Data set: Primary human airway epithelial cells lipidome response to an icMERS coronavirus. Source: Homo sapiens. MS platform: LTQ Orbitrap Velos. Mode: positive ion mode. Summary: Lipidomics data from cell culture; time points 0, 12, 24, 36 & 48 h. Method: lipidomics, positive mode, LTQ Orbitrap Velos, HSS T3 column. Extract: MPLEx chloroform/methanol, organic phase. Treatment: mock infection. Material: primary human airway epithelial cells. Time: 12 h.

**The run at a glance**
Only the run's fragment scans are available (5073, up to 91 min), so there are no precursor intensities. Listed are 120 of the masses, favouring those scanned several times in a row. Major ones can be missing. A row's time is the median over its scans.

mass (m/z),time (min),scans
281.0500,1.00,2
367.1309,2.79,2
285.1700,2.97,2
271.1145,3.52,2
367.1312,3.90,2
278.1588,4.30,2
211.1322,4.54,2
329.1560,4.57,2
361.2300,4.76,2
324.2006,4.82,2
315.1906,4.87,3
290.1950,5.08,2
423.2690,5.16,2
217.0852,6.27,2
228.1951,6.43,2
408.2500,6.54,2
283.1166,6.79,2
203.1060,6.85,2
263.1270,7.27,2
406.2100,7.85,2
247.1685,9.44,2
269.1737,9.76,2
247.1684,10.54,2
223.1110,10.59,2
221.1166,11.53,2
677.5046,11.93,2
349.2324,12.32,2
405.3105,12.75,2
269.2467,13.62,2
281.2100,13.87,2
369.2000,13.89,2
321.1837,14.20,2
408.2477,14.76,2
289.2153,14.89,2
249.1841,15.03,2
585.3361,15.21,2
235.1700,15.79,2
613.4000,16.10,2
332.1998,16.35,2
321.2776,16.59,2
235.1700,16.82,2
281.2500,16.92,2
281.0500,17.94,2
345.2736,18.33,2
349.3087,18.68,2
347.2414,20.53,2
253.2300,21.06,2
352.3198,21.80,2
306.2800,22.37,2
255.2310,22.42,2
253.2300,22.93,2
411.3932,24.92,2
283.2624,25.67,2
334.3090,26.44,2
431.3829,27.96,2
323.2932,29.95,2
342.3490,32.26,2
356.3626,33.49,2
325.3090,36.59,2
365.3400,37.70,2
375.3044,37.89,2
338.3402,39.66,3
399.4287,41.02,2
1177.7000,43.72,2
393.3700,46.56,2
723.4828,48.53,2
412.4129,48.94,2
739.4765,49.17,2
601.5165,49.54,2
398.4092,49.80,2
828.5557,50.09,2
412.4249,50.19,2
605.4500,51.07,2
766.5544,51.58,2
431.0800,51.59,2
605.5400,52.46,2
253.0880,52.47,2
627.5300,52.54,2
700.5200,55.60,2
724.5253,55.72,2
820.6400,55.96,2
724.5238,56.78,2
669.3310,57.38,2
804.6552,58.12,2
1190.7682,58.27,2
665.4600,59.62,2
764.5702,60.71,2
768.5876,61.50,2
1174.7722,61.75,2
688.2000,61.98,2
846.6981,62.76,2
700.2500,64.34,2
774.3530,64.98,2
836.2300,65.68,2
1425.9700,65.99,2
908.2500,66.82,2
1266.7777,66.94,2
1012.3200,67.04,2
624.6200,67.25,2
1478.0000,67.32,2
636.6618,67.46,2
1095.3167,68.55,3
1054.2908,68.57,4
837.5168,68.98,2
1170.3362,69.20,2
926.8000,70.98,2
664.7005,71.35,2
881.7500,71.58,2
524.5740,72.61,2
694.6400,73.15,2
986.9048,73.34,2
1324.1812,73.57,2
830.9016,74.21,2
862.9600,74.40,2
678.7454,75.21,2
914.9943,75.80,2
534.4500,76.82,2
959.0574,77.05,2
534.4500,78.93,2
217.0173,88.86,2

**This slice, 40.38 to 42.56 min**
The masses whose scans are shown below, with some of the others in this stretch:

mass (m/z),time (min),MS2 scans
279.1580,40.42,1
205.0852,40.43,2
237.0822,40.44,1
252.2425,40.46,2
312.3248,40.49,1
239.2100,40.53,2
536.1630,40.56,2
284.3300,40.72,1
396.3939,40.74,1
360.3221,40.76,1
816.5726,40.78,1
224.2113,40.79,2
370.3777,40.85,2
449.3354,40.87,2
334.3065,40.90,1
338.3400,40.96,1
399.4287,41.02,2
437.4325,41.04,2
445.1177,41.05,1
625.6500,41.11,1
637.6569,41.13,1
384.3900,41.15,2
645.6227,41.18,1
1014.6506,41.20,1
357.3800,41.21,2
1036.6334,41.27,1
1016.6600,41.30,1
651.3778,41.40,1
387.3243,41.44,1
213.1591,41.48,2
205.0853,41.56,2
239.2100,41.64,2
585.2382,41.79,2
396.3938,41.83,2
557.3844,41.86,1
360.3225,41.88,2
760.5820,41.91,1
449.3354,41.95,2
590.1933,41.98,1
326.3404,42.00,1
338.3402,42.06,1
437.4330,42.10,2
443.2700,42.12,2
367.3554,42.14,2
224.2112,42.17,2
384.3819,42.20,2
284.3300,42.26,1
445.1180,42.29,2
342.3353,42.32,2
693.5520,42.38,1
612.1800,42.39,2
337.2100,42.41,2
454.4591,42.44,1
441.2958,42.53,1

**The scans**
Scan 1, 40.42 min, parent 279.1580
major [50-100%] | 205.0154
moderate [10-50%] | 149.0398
Ion formula probably C16H23O4+. Much of the strong signal is not assigned to this ion.

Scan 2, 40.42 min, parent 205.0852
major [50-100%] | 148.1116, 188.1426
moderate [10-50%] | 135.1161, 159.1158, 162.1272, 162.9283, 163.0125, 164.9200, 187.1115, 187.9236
Ion formula probably C12H13O3+. The call may need more than this one scan.

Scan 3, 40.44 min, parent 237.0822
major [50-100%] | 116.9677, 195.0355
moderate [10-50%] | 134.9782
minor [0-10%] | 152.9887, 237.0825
Likely inorganic or metal-containing ion.

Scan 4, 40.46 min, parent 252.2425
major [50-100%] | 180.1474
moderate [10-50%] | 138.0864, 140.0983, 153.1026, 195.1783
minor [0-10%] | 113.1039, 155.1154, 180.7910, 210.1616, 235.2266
The ion is C15H30N3+. This scan alone may not settle the call. Much of the strong signal is not assigned to this ion.

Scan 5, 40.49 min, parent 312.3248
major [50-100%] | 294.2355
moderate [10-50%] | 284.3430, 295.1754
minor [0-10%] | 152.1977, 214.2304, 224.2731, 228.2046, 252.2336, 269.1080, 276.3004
Ion formula probably C20H42NO+. Much of the strong signal is not assigned to this ion.

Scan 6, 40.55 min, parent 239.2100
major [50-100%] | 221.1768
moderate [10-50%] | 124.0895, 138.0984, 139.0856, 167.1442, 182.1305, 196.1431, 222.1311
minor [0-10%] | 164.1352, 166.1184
The ion is C14H27N2O+. This scan alone may not settle the call.

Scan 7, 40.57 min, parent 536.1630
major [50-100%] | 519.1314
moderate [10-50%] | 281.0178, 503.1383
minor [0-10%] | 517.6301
Likely siloxane background ion. This scan alone may not settle the call.

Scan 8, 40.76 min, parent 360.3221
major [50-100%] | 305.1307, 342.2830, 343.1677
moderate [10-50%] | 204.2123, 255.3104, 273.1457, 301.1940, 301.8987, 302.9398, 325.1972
The ion is C22H43NNaO+. This ion alone may not settle the call. Much of the strong signal is not assigned to this ion.

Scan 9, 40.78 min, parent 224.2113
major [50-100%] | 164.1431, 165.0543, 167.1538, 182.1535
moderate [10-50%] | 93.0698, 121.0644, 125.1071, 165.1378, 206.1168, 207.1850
Mass differences fit NH3 to 207.1850, C3H9N to 165.1378. C13H26N3+; most likely C13H25N3 as [M+H]+. No structure assigned.
Structure candidates for C13H25N3 [M+H]+, most likely first: CC(C)C1N2CC3(C)CN1CC(C)(C2)C3N (11%) | none of these (89%)

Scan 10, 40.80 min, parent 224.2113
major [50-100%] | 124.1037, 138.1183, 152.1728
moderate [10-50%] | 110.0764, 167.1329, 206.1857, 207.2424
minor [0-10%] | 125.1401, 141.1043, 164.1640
The ion is C13H26N3+. This scan alone may not settle the call. Much of the strong signal is not assigned to this ion.

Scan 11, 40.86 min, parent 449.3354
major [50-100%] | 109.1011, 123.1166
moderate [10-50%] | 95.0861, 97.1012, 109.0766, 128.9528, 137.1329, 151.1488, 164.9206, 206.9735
Ion formula probably C26H45N2O4+.

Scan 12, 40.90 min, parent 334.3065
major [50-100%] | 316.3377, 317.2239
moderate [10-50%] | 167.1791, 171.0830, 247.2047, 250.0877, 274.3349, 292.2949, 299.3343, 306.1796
Low-mass fragments fit 167.1791 C12H23+. Formula: undetermined. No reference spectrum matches.

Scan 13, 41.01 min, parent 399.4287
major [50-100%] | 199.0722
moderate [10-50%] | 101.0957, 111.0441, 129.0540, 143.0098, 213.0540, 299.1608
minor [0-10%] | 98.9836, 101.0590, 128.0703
Low-mass fragments fit 128.0703 C6H10NO2+, 111.0441 C6H7O2+. Formula: undetermined. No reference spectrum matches.

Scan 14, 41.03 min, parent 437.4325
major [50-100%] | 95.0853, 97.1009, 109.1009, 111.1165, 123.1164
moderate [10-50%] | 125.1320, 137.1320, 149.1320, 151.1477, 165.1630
C29H57O2+; most likely C29H56O2 as [M+H]+. No structure assigned.

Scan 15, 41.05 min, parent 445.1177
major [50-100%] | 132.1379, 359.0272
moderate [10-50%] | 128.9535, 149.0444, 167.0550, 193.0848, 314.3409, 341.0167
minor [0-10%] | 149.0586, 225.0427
Likely siloxane background ion.

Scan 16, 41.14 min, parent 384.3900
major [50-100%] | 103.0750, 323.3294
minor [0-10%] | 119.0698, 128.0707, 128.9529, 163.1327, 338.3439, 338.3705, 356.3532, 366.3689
Low-mass fragments fit 163.1327 C8H19O3+, 103.0750 C5H11O2+. Formula: undetermined. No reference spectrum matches.

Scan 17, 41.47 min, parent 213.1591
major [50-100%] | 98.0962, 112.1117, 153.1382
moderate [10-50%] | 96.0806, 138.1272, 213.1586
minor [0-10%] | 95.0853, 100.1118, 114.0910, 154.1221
Mass differences fit C2H4O2 to 153.1382, C2H5NO2 to 138.1272. C11H21N2O2+; most likely C11H20N2O2 as [M+H]+. No structure assigned.

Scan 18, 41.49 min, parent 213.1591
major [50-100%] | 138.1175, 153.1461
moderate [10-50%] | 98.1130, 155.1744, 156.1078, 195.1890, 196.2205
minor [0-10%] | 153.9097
Ion formula probably C11H21N2O2+. Much of the strong signal is not assigned to this ion.

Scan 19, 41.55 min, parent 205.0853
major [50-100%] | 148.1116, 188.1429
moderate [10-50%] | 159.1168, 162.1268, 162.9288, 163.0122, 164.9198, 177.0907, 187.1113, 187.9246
Mass differences fit CO to 177.0907. Ion formula probably C12H13O3+. The call may need more than this one scan.

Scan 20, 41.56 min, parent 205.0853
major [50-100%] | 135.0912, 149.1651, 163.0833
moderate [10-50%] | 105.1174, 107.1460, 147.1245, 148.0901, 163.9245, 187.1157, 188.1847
Low-mass fragments fit 135.0912 C8H11N2+. Formula: undetermined. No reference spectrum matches.

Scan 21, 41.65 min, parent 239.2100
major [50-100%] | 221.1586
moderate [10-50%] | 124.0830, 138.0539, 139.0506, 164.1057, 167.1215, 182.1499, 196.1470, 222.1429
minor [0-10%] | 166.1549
The ion is C14H27N2O+. This scan alone may not settle the call. Much of the strong signal is not assigned to this ion.

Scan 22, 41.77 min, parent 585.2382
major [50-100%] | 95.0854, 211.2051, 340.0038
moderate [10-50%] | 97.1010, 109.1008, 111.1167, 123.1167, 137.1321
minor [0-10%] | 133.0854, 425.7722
Low-mass fragments fit 123.1167 C9H15+, 111.1167 C8H15+, 109.1008 C8H13+, 97.1010 C7H13+, 95.0854 C7H11+. Formula: undetermined. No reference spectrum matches.

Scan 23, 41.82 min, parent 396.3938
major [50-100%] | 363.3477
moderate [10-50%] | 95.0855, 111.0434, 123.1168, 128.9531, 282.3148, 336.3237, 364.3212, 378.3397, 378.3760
Low-mass fragments fit 123.1168 C9H15+, 95.0855 C7H11+. Formula candidates: C24H50N3O+, score 0.15. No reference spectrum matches.

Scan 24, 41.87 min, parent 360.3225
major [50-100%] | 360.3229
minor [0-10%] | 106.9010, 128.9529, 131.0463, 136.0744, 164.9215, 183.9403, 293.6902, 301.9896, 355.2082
The ion is C22H43NNaO+. This ion alone may not settle the call.

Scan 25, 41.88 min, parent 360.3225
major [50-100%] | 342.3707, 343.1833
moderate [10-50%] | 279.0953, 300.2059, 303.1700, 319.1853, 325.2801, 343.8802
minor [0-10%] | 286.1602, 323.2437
The ion is C22H43NNaO+. This ion alone may not settle the call.

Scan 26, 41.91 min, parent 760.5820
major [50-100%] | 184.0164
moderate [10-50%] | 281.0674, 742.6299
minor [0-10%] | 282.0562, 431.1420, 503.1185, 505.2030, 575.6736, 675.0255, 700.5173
Ion formula probably C42H83NO8P+. This scan alone may not settle the call.

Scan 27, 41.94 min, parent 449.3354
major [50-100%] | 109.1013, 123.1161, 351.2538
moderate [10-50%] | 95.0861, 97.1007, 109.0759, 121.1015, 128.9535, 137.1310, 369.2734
Ion formula probably C26H45N2O4+.

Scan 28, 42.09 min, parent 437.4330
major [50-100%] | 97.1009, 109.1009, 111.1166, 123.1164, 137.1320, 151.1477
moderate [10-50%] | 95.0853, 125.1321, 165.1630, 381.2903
C29H57O2+; most likely C29H56O2 as [M+H]+. No structure assigned.

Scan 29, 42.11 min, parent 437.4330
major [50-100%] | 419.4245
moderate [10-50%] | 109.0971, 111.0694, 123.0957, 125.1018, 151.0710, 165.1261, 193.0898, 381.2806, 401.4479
Mass differences fit H2O to 419.4245. Ion formula probably C29H57O2+. Much of the strong signal is not assigned to this ion.

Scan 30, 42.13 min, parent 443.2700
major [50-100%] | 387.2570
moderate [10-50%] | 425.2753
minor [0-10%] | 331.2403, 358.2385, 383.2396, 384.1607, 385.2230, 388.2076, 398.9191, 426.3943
Formula candidates: C26H39N2O2S+, score 0.19. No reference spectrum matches.

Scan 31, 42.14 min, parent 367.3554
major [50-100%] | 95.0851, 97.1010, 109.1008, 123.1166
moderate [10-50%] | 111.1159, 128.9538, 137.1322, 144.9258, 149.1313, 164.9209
Tentatively the lipid FA 24:1 (C24H46O2, [M+H]+).

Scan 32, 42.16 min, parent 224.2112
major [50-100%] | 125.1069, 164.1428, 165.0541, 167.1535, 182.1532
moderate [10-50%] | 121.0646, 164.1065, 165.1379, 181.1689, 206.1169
Mass differences fit C3H9N to 165.1379. Ion formula probably C13H26N3+. The call may need more than this one scan.

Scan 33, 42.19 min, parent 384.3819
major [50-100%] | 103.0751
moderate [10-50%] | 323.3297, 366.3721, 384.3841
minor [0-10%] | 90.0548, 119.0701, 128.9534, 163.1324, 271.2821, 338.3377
Mass differences fit H2O to 366.3721. Ion formula probably C24H50NO2+.
Structure candidates for C24H49NO2 [M+H]+, most likely first: NAE 22:0, CCCCCCCCCCCCCCCCCCCCCC(=O)NCCO (16%) | none of these (84%)

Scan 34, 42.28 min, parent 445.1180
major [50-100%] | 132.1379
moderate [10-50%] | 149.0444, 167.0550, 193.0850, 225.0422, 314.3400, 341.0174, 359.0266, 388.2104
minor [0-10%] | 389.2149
Likely siloxane background ion.

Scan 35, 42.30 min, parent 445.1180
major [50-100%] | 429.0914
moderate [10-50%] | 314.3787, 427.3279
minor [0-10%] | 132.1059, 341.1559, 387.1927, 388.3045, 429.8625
Likely siloxane background ion. This scan alone may not settle the call.

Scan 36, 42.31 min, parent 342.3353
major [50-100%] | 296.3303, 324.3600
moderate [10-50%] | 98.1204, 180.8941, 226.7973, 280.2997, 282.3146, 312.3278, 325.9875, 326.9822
Mass differences fit CH2O2 to 296.3303, C2H4O2 to 282.3146. [M+H]+ of C21H43NO2; a weak lead is 2-(octadecylamino)propanoic acid, CCCCCCCCCCCCCCCCCCNC(C)C(=O)O or something close to it.

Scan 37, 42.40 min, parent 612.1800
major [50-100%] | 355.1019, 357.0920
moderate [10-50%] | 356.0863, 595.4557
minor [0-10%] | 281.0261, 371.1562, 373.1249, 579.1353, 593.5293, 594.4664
Formula candidates: C29H30N3O12+, score 0.10. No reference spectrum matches.

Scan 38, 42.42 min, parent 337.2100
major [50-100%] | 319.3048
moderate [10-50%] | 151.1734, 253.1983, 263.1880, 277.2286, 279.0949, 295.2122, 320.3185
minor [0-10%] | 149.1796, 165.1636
The ion is C18H29N2O4+. This scan alone may not settle the call. Much of the strong signal is not assigned to this ion.

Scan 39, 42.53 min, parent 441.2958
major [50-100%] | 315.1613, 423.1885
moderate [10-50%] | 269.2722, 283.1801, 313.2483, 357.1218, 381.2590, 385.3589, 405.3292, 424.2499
Ion formula probably C26H42NaO4+. This scan alone may not settle the call.

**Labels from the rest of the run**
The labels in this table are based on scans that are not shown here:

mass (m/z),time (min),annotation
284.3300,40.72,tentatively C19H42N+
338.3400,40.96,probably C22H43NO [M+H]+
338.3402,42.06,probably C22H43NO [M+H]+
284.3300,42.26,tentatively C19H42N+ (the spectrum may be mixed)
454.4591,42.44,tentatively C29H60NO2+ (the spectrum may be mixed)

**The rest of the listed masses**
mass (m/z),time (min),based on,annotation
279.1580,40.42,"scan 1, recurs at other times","tentatively C16H23O4+ (the spectrum may be mixed) (perhaps background, or a peak's tail)"
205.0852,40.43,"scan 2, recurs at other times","tentatively C12H13O3+ (perhaps background, or a peak's tail)"
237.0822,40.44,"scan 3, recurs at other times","probably an inorganic or metal-containing ion (perhaps background, or a peak's tail)"
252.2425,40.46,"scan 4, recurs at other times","probably C15H30N3+ (the spectrum may be mixed) (perhaps background, or a peak's tail)"
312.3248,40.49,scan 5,tentatively C20H42NO+ (the spectrum may be mixed)
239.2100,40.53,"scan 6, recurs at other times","probably C14H27N2O+ (perhaps background, or a peak's tail)"
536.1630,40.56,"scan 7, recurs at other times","probably a siloxane background ion (perhaps background, or a peak's tail)"
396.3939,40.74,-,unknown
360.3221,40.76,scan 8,probably C22H43NNaO+ (the spectrum may be mixed)
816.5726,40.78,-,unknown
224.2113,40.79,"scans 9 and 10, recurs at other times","probably C13H25N3 [M+H]+ (perhaps background, or a peak's tail)"
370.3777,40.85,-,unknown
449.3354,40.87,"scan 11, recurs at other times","tentatively C26H45N2O4+ (perhaps background, or a peak's tail)"
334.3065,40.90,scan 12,unknown
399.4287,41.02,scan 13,unknown
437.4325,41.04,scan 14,probably C29H56O2 [M+H]+
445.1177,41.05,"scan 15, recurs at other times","probably a siloxane background ion (perhaps background, or a peak's tail)"
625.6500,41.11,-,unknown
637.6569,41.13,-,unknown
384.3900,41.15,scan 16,unknown
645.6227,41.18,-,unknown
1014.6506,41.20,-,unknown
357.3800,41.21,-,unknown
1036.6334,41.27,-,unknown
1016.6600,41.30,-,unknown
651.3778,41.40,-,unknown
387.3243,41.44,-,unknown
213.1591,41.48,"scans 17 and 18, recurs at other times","probably C11H20N2O2 [M+H]+ (perhaps background, or a peak's tail)"
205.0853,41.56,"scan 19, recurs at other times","tentatively C12H13O3+ (perhaps background, or a peak's tail)"
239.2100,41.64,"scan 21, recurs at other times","probably C14H27N2O+ (the spectrum may be mixed) (perhaps background, or a peak's tail)"
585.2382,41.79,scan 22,unknown
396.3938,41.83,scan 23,unknown
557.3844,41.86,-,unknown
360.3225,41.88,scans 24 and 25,probably C22H43NNaO+
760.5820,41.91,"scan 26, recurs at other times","tentatively C42H83NO8P+ (perhaps background, or a peak's tail)"
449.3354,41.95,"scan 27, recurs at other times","tentatively C26H45N2O4+ (perhaps background, or a peak's tail)"
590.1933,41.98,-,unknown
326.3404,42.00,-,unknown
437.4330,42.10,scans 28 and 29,probably C29H56O2 [M+H]+
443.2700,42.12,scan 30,unknown
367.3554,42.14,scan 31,"tentatively FA 24:1, C24H46O2 [M+H]+"
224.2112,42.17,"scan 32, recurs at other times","tentatively C13H26N3+ (perhaps background, or a peak's tail)"
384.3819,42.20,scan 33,tentatively C24H50NO2+
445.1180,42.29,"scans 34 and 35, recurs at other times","probably a siloxane background ion (perhaps background, or a peak's tail)"
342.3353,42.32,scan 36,"tentatively 2-(octadecylamino)propanoic acid or an isomer, C21H43NO2 [M+H]+"
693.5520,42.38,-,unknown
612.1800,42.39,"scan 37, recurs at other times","unknown (perhaps background, or a peak's tail)"
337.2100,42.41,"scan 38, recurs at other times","probably C18H29N2O4+ (the spectrum may be mixed) (perhaps background, or a peak's tail)"
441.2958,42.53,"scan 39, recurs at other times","tentatively C26H42NaO4+ (perhaps background, or a peak's tail)"